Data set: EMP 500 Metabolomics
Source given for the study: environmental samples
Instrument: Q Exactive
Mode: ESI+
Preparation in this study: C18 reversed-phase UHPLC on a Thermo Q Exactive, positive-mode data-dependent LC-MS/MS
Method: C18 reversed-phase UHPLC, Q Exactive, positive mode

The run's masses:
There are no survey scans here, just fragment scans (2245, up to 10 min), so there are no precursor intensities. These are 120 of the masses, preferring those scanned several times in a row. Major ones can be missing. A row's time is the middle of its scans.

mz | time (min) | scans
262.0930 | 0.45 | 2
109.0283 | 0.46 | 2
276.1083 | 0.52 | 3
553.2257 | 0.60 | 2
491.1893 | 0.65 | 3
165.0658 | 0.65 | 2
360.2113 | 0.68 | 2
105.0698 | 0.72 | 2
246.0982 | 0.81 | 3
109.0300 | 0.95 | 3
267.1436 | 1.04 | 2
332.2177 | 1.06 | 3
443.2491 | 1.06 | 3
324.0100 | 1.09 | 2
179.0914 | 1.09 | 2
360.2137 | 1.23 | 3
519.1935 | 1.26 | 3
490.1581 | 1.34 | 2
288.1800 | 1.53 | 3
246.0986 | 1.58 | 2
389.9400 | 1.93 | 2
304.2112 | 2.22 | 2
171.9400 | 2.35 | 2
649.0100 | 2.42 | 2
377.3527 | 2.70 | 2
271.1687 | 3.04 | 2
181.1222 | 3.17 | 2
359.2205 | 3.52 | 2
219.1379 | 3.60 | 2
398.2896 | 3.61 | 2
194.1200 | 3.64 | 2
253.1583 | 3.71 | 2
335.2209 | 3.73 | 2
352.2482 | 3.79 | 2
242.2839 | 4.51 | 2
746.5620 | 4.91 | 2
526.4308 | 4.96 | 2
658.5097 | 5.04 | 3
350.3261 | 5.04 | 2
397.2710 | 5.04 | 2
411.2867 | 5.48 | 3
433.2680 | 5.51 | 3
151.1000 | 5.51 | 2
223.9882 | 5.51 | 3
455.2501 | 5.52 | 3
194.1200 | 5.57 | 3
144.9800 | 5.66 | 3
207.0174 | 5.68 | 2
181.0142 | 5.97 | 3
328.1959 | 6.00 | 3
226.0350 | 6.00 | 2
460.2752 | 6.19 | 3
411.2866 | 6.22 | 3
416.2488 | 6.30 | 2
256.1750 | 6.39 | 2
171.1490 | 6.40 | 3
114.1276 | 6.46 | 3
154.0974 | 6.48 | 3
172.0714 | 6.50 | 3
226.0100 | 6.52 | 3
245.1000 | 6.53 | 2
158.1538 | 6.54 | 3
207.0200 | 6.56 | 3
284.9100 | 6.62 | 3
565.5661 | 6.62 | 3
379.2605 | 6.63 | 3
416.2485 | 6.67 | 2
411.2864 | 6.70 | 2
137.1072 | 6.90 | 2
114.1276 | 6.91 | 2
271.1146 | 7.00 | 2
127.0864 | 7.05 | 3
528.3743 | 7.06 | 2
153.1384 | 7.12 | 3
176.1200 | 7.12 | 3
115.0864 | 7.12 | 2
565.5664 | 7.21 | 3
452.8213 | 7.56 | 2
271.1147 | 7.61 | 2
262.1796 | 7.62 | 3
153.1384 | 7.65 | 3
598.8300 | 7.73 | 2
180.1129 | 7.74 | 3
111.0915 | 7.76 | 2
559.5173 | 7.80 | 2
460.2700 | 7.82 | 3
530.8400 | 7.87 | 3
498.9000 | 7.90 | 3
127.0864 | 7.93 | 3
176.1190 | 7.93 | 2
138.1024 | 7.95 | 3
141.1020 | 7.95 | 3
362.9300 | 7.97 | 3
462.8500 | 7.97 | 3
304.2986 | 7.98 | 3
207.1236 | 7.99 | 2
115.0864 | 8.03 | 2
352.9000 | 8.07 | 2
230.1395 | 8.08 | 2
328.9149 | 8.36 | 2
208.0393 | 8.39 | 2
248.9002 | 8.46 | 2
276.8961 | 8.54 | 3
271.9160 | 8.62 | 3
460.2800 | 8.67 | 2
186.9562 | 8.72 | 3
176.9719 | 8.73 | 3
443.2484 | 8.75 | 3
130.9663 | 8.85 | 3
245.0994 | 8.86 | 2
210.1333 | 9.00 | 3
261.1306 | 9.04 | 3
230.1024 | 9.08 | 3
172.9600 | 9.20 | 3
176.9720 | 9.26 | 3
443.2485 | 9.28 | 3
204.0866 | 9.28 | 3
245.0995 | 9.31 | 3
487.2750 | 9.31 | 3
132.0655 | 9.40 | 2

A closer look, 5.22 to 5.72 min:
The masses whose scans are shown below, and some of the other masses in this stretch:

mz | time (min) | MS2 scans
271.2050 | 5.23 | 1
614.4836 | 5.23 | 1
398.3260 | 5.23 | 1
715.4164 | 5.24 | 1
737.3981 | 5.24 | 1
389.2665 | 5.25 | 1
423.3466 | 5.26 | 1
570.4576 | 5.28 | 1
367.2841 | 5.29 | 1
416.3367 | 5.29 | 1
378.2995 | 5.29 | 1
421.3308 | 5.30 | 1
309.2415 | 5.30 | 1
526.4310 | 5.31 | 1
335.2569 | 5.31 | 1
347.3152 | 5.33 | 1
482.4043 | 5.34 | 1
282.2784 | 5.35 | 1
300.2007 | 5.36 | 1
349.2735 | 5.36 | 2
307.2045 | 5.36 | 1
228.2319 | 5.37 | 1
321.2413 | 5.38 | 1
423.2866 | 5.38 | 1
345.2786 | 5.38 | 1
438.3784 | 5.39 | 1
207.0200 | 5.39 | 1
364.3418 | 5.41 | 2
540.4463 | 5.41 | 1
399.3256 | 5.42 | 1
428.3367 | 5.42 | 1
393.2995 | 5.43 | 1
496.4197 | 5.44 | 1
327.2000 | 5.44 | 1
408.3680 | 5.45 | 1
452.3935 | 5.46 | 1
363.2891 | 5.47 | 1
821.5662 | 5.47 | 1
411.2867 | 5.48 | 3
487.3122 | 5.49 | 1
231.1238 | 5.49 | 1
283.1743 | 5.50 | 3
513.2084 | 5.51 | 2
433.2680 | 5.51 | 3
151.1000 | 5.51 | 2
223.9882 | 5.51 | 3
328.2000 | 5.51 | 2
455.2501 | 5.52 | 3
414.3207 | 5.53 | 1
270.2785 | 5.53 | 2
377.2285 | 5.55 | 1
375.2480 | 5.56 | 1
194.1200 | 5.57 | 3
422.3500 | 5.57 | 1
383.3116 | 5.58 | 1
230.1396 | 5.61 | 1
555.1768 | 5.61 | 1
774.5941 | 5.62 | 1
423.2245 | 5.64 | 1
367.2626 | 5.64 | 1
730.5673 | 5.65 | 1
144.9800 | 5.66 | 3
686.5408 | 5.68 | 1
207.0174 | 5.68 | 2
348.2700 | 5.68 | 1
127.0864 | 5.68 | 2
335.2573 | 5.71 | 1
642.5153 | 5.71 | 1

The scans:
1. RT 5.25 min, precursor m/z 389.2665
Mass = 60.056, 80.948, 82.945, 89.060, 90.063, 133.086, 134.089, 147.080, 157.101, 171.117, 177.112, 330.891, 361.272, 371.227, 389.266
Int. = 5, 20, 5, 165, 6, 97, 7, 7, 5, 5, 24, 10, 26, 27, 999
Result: Mass differences fit CO to 361.272. Best ion formula, uncertain: C24H37O4+. This scan alone may not settle the call.

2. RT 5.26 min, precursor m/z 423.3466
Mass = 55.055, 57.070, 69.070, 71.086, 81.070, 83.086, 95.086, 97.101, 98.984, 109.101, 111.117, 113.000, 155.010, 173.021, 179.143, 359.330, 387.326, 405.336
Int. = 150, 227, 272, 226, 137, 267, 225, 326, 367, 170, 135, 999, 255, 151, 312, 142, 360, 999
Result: Mass differences fit H2O to 405.336, 2 H2O to 387.326, CH2O2 + H2O to 359.330. Best ion formula, uncertain: C26H47O4+.

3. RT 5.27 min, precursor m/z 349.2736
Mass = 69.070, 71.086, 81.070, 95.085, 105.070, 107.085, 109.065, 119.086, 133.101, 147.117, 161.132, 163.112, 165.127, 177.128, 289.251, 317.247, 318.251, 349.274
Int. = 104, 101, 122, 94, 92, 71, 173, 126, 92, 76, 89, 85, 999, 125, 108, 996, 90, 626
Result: Ion formula C22H37O3+; adduct and structure open.

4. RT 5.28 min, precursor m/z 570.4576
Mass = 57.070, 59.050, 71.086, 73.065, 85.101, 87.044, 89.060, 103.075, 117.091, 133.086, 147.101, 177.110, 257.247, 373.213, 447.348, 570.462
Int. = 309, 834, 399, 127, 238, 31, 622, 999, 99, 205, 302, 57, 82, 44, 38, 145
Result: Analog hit: Polidocanol | CCCCCCCCCCCCOCCOCCOCCOCCOCCOCCOCCOCCOCCO | [M+NH4]+ | delta -30.0106 | -CH2O. So [M+NH4]+ of C29H60O9. The formula is firmer than the structure.

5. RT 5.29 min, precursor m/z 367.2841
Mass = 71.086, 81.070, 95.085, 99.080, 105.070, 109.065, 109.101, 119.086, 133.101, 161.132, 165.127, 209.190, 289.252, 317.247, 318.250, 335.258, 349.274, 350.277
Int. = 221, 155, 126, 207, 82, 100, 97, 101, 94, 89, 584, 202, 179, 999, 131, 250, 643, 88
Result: Ion formula C22H39O4+; adduct and structure open.

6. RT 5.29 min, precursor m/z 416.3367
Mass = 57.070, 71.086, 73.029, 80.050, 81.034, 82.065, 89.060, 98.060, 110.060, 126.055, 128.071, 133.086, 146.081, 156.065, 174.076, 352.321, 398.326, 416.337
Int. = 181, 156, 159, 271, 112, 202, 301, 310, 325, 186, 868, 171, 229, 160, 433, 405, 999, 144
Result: Ion formula C23H46NO5+; adduct and structure open.

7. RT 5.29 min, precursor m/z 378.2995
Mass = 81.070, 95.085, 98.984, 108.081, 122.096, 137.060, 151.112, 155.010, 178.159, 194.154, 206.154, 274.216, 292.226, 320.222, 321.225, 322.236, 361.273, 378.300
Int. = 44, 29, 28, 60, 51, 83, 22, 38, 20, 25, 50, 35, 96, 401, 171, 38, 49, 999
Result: Ion formula C23H40NO3+; adduct and structure open.

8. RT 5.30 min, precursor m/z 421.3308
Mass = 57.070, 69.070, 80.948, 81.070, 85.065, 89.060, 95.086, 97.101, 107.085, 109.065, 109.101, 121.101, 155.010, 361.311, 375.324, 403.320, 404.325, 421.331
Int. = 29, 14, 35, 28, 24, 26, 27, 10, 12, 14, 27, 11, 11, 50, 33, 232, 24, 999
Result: Ion formula C26H45O4+; adduct and structure open.

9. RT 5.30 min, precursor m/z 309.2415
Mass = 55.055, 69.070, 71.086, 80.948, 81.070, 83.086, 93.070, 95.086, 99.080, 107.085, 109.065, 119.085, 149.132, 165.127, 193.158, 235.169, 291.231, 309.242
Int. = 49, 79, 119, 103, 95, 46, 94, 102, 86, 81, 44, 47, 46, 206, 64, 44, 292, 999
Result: Ion C19H33O3+, likely [M+H]+ of C19H32O3; structure open.

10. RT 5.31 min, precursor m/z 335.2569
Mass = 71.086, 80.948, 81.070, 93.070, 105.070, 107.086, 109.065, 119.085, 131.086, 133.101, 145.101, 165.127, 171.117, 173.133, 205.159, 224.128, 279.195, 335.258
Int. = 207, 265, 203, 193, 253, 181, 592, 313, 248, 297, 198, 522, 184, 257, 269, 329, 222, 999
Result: Ion formula C21H35O3+; adduct and structure open.

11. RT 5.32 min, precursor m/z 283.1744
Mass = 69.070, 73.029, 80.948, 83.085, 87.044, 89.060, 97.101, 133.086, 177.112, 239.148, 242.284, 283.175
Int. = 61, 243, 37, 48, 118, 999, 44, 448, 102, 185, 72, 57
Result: Formula C12H26O7, ion [M+H]+. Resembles Hexaethylene glycol (OCCOCCOCCOCCOCCOCCO) but not peak for peak; possibly an isomer. (Organic oxygen compounds > Organooxygen compounds)

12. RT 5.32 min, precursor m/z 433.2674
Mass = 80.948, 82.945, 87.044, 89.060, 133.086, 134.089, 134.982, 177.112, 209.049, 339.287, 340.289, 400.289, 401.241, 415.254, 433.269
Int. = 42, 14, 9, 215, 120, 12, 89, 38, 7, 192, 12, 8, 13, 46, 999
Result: Ion C20H43NaO6P+, likely [M+Na]+ of C20H43O6P; structure open.
Chance of each structure for C20H43O6P [M+Na]+:
- mlpa(O-16:0), CCCCCCCCCCCCCCCCOCC(O)COP(=O)(O)OC, p=48%
- 2,3-dioctoxypropyl methyl hydrogen phosphate, CCCCCCCCOCC(COP(=O)(O)OC)OCCCCCCCC, p=5%
- none of these, p=47%

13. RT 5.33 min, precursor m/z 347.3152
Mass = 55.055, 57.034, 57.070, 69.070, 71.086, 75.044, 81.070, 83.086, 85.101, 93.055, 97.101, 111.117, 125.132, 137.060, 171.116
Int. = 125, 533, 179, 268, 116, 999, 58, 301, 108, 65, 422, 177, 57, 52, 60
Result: Ion C20H43O4+, likely [M+H]+ of C20H42O4; structure open.
Chance of each structure for C20H42O4 [M+H]+:
- 3-(2-hydroxyheptadecoxy)propane-1,2-diol, CCCCCCCCCCCCCCCC(O)COCC(O)CO, p=5%
- 1-O-(2R-methoxy-hexadecyl)-glycerol, CCCCCCCCCCCCCCC(COCC(O)CO)OC, p=5%
- none of these, p=90%

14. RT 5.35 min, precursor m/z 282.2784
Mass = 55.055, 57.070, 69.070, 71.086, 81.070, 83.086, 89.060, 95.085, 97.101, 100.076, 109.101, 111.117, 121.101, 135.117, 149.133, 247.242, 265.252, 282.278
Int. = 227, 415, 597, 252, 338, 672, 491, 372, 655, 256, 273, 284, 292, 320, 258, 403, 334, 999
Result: Ion formula C18H36NO+; adduct and structure open. Class: Fatty Acyls.

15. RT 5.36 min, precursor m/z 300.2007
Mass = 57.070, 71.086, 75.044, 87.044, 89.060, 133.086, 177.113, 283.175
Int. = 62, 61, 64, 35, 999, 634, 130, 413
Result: [M+NH4]+ of C12H26O7: Hexaethylene glycol, OCCOCCOCCOCCOCCOCCO. Class: Organooxygen compounds.
Chance of each structure for C12H26O7 [M+NH4]+:
- Hexaethylene glycol, OCCOCCOCCOCCOCCOCCO, p=93%
- none of these, p=7%

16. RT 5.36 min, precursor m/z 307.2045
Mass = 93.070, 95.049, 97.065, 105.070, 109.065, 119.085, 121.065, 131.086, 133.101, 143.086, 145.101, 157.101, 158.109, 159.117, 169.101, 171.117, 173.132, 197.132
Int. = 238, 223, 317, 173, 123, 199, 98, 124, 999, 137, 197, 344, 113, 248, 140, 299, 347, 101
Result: Ion formula C22H27O+; adduct and structure open.

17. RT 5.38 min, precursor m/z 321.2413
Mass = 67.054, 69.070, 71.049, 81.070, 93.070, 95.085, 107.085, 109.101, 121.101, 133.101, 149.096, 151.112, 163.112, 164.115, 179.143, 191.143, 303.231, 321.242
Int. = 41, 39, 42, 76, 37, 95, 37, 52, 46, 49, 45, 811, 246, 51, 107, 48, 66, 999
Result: Ion formula C20H33O3+; adduct and structure open.

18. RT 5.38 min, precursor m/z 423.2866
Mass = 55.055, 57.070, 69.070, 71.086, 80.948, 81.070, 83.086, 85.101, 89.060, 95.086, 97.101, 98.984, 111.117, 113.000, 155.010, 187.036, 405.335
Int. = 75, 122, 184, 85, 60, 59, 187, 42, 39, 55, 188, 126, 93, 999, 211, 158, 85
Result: Ion C21H44O6P+, likely [M+H]+ of C21H43O6P; structure open.

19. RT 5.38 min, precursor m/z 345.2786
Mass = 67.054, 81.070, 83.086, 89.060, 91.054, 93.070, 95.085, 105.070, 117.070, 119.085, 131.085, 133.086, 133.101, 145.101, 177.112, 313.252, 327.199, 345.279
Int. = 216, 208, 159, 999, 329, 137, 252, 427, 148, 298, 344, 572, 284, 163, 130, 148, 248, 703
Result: Mass differences fit CH4O to 313.252. Best ion formula, uncertain: C23H37O2+.

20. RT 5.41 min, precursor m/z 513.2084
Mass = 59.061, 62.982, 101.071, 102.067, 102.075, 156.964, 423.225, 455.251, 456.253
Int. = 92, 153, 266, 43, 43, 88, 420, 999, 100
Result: By mass alone: 101.071 C4H9N2O+, 59.061 C2H7N2+. Formula: undetermined. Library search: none.

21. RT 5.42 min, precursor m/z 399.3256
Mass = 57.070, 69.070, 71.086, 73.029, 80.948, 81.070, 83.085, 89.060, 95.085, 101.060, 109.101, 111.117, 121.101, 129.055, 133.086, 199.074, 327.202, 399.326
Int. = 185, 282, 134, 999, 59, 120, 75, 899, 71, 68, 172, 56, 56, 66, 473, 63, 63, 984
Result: Ion formula C27H43O2+; adduct and structure open. Class: Steroids and steroid derivatives.
Chance of each structure:
- 3-hydroxy-5-cholestenoic acid, CC(CCCC(C)C1CCC2C3CC=C4CC(O)CCC4(C)C3CCC12C)C(=O)O as [M+H-H2O]+, p=9%
- 3beta,12alpha-Dihydroxy-5beta-cholestan-26-oic acid, CC(CCCC(C)C1CCC2C3CCC4CC(O)CCC4(C)C3CC(O)C12C)C(=O)O as [M+H-2H2O]+, p=4%
- 3beta,7beta-Dihydroxy-5beta-cholestan-26-oic acid, CC(CCCC(C)C1CCC2C3C(O)CC4CC(O)CCC4(C)C3CCC12C)C(=O)O as [M+H-2H2O]+, p=3%
- none of these, p=84%

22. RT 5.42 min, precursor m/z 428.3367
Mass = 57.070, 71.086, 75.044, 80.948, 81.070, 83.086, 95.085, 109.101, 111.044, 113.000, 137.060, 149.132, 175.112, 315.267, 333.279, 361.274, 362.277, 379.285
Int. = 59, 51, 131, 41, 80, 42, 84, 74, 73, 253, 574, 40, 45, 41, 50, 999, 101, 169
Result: Ion C24H46NO5+, likely [M+NH4]+ of C24H42O5; structure open.

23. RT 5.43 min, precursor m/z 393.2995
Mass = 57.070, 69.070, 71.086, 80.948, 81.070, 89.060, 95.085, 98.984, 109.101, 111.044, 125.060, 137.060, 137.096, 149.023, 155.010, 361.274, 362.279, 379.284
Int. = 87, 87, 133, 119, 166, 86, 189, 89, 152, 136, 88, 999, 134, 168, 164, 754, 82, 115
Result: Ion C24H41O4+, likely [M+H]+ of C24H40O4; structure open.

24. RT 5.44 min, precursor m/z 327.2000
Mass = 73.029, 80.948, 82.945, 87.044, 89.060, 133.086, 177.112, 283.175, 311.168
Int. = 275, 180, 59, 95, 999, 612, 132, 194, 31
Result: Ion formula C14H31O8+; adduct and structure open. Class: Organooxygen compounds. Possibly formed in the source.

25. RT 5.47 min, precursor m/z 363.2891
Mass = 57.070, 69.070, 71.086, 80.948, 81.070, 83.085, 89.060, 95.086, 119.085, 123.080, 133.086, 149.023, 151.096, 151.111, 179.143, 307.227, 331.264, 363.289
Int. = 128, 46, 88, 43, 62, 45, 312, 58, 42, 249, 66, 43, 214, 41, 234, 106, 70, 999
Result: Ion formula C23H39O3+; adduct and structure open.
Chance of each structure for C23H38O3 [M+H]+:
- methyl 11-(3,4-dimethyl-5-pentylfuran-2-yl)undec-10-enoate, CCCCCc1oc(C=CCCCCCCCCC(=O)OC)c(C)c1C, p=19%
- none of these, p=81%

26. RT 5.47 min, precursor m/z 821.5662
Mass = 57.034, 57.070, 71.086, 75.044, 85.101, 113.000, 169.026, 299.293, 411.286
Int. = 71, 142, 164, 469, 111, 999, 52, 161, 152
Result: Likely the lipid LPA O-17:0 (C20H43O6P, [2M+H]+). This ion alone may not settle the call.

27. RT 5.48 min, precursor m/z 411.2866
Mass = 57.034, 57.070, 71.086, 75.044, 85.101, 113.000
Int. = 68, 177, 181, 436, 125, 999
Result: Appears at about the same time as scan 26, and together they fit one molecule, C20H43O6P, as [2M+H]+ there and [M+H]+ here. Tentatively mlpa(O-16:0), CCCCCCCCCCCCCCCCOCC(O)COP(=O)(O)OC or a related isomer (C20H43O6P, [M+H]+). Class: Glycerophospholipids.

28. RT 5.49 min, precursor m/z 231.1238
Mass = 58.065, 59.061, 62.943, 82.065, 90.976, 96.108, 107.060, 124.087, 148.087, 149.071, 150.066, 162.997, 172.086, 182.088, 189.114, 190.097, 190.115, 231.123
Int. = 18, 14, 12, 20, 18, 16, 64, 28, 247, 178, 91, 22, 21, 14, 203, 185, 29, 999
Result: Ion formula C12H15N4O+; adduct and structure open.

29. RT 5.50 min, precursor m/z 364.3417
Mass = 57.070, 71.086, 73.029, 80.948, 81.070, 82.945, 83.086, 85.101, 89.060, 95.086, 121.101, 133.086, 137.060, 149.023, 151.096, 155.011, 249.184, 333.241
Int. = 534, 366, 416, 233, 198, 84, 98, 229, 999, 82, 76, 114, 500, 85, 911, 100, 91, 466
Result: Appears at about the same time as scan 13, and together they fit one molecule, C20H42O4, as [M+H]+ there and [M+NH4]+ here. Tentatively 2-[2-(2-tetradecoxyethoxy)ethoxy]ethanol, CCCCCCCCCCCCCCOCCOCCOCCO or a related isomer (C20H42O4, [M+NH4]+). Class: Organooxygen compounds.

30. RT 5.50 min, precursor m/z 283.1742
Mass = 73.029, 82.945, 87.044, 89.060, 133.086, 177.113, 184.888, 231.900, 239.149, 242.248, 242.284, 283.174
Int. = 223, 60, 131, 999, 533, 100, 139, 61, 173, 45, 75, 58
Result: Ion formula C12H27O7+; adduct and structure open. Class: Organooxygen compounds.

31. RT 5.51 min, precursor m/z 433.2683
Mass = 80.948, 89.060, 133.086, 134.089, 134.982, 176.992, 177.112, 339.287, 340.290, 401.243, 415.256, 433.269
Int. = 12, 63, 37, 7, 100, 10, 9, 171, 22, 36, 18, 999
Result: Ion C20H43NaO6P+, likely [M+Na]+ of C20H43O6P; structure open.
Chance of each structure for C20H43O6P [M+Na]+:
- mlpa(O-16:0), CCCCCCCCCCCCCCCCOCC(O)COP(=O)(O)OC, p=48%
- 2,3-dioctoxypropyl methyl hydrogen phosphate, CCCCCCCCOCC(COP(=O)(O)OC)OCCCCCCCC, p=5%
- none of these, p=47%

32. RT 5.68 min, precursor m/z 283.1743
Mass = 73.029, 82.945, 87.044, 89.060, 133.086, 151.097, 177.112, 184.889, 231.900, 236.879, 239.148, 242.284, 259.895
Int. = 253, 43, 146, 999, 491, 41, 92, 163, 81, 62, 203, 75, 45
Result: [M+H]+ of C12H26O7; best candidate, uncertain: Hexaethylene glycol, OCCOCCOCCOCCOCCOCCO. Class: Organooxygen compounds.
Chance of each structure for C12H26O7 [M+H]+:
- Hexaethylene glycol, OCCOCCOCCOCCOCCOCCO, p=60%
- none of these, p=40%

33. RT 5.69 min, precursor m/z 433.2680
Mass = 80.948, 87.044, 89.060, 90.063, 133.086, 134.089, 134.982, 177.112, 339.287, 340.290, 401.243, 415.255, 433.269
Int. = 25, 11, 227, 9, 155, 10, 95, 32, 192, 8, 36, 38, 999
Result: Ion C20H43NaO6P+, likely [M+Na]+ of C20H43O6P; structure open.
Chance of each structure for C20H43O6P [M+Na]+:
- mlpa(O-16:0), CCCCCCCCCCCCCCCCOCC(O)COP(=O)(O)OC, p=48%
- 2,3-dioctoxypropyl methyl hydrogen phosphate, CCCCCCCCOCC(COP(=O)(O)OC)OCCCCCCCC, p=5%
- none of these, p=47%

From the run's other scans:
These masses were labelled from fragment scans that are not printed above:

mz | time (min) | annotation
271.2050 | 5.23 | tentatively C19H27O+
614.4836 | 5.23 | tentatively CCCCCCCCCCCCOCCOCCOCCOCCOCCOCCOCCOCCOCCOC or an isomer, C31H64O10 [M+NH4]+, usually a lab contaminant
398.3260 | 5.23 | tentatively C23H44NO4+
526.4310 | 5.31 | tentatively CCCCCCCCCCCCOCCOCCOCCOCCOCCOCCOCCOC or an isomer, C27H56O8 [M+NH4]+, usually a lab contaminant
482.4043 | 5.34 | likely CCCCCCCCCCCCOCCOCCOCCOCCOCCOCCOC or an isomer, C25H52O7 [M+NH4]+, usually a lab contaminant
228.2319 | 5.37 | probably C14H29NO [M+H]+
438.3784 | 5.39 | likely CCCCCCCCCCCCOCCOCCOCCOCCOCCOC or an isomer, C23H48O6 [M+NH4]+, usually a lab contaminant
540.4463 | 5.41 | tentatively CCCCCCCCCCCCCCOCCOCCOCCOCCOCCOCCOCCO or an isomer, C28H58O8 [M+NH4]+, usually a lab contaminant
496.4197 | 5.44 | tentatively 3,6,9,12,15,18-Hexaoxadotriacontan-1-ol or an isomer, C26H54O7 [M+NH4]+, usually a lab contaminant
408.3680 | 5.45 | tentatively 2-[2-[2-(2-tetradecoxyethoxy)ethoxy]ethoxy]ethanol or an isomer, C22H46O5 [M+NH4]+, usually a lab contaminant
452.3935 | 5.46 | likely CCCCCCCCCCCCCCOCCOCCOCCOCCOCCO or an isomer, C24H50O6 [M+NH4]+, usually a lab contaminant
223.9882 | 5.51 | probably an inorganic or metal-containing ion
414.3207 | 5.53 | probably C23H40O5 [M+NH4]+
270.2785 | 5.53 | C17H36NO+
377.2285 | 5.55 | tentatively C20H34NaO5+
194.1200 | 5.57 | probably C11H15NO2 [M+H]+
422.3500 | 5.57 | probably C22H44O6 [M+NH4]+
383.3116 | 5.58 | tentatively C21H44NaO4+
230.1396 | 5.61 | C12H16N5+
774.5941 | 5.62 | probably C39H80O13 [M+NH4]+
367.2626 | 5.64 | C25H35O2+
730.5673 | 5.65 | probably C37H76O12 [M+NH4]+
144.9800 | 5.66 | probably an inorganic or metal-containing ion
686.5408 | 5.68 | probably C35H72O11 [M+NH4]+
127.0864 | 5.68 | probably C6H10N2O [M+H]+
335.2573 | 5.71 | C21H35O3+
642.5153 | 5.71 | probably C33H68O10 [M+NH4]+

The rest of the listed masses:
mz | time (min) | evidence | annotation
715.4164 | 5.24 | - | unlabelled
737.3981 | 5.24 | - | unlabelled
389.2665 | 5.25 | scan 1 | tentatively C24H37O4+
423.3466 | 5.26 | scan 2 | tentatively C26H47O4+
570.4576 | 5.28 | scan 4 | probably C29H60O9 [M+NH4]+, in a PEG-type series, so probably a contaminant
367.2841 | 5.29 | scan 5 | C22H39O4+
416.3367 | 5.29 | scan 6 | C23H46NO5+
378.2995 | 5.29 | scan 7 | C23H40NO3+
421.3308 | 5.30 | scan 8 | C26H45O4+
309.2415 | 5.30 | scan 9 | probably C19H32O3 [M+H]+
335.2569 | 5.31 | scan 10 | C21H35O3+
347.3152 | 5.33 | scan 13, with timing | probably [M+H]+ of the molecule that gives 364.3418 (tentatively 2-[2-(2-tetradecoxyethoxy)ethoxy]ethanol or an isomer), usually a lab contaminant
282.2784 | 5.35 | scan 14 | C18H36NO+
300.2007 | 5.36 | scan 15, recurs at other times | Hexaethylene glycol, C12H26O7 [M+NH4]+, usually a lab contaminant (perhaps background, or a peak's tail)
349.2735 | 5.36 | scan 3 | C22H37O3+
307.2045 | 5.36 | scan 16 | C22H27O+
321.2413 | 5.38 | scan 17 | C20H33O3+
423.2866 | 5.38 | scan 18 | probably C21H43O6P [M+H]+
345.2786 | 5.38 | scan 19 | tentatively C23H37O2+
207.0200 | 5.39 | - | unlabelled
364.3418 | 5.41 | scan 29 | tentatively 2-[2-(2-tetradecoxyethoxy)ethoxy]ethanol or an isomer, C20H42O4 [M+NH4]+, usually a lab contaminant
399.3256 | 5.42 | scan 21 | C27H43O2+
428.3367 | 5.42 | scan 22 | probably C24H42O5 [M+NH4]+
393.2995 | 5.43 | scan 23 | probably C24H40O4 [M+H]+
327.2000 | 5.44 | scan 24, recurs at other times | C14H31O8+ (perhaps background, or a peak's tail)
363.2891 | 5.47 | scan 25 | C23H39O3+
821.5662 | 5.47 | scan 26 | likely LPA O-17:0, C20H43O6P [2M+H]+
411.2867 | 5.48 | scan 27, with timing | probably [M+H]+ of the molecule that gives 821.5662 (likely LPA O-17:0)
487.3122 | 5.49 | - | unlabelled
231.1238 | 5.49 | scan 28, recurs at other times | C12H15N4O+ (perhaps background, or a peak's tail)
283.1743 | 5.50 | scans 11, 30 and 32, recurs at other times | tentatively Hexaethylene glycol or an isomer, C12H26O7 [M+H]+, usually a lab contaminant (perhaps background, or a peak's tail)
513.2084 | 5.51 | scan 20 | unlabelled
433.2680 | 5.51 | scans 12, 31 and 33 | probably C20H43O6P [M+Na]+
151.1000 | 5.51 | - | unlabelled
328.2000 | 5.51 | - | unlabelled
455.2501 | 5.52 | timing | probably [M+2Na-H]+ of the molecule that gives 433.2680 (C20H43O6P)
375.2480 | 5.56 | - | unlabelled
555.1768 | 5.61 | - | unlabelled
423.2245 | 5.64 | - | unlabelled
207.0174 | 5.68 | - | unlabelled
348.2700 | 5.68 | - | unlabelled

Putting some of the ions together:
- At 5.41 min, 2 masses probably come from one molecule, tentatively 2-[2-(2-tetradecoxyethoxy)ethoxy]ethanol or an isomer (C20H42O4), usually a lab contaminant: 364.3418 [M+NH4]+ and 347.3152 [M+H]+.
- At 5.47 min, 2 masses probably come from one molecule, likely LPA O-17:0 (C20H43O6P): 821.5662 [2M+H]+ and 411.2867 [M+H]+.
- At 5.51 min, 2 masses probably come from one molecule, C20H43O6P: 433.2680 [M+Na]+ and 455.2501 [M+2Na-H]+.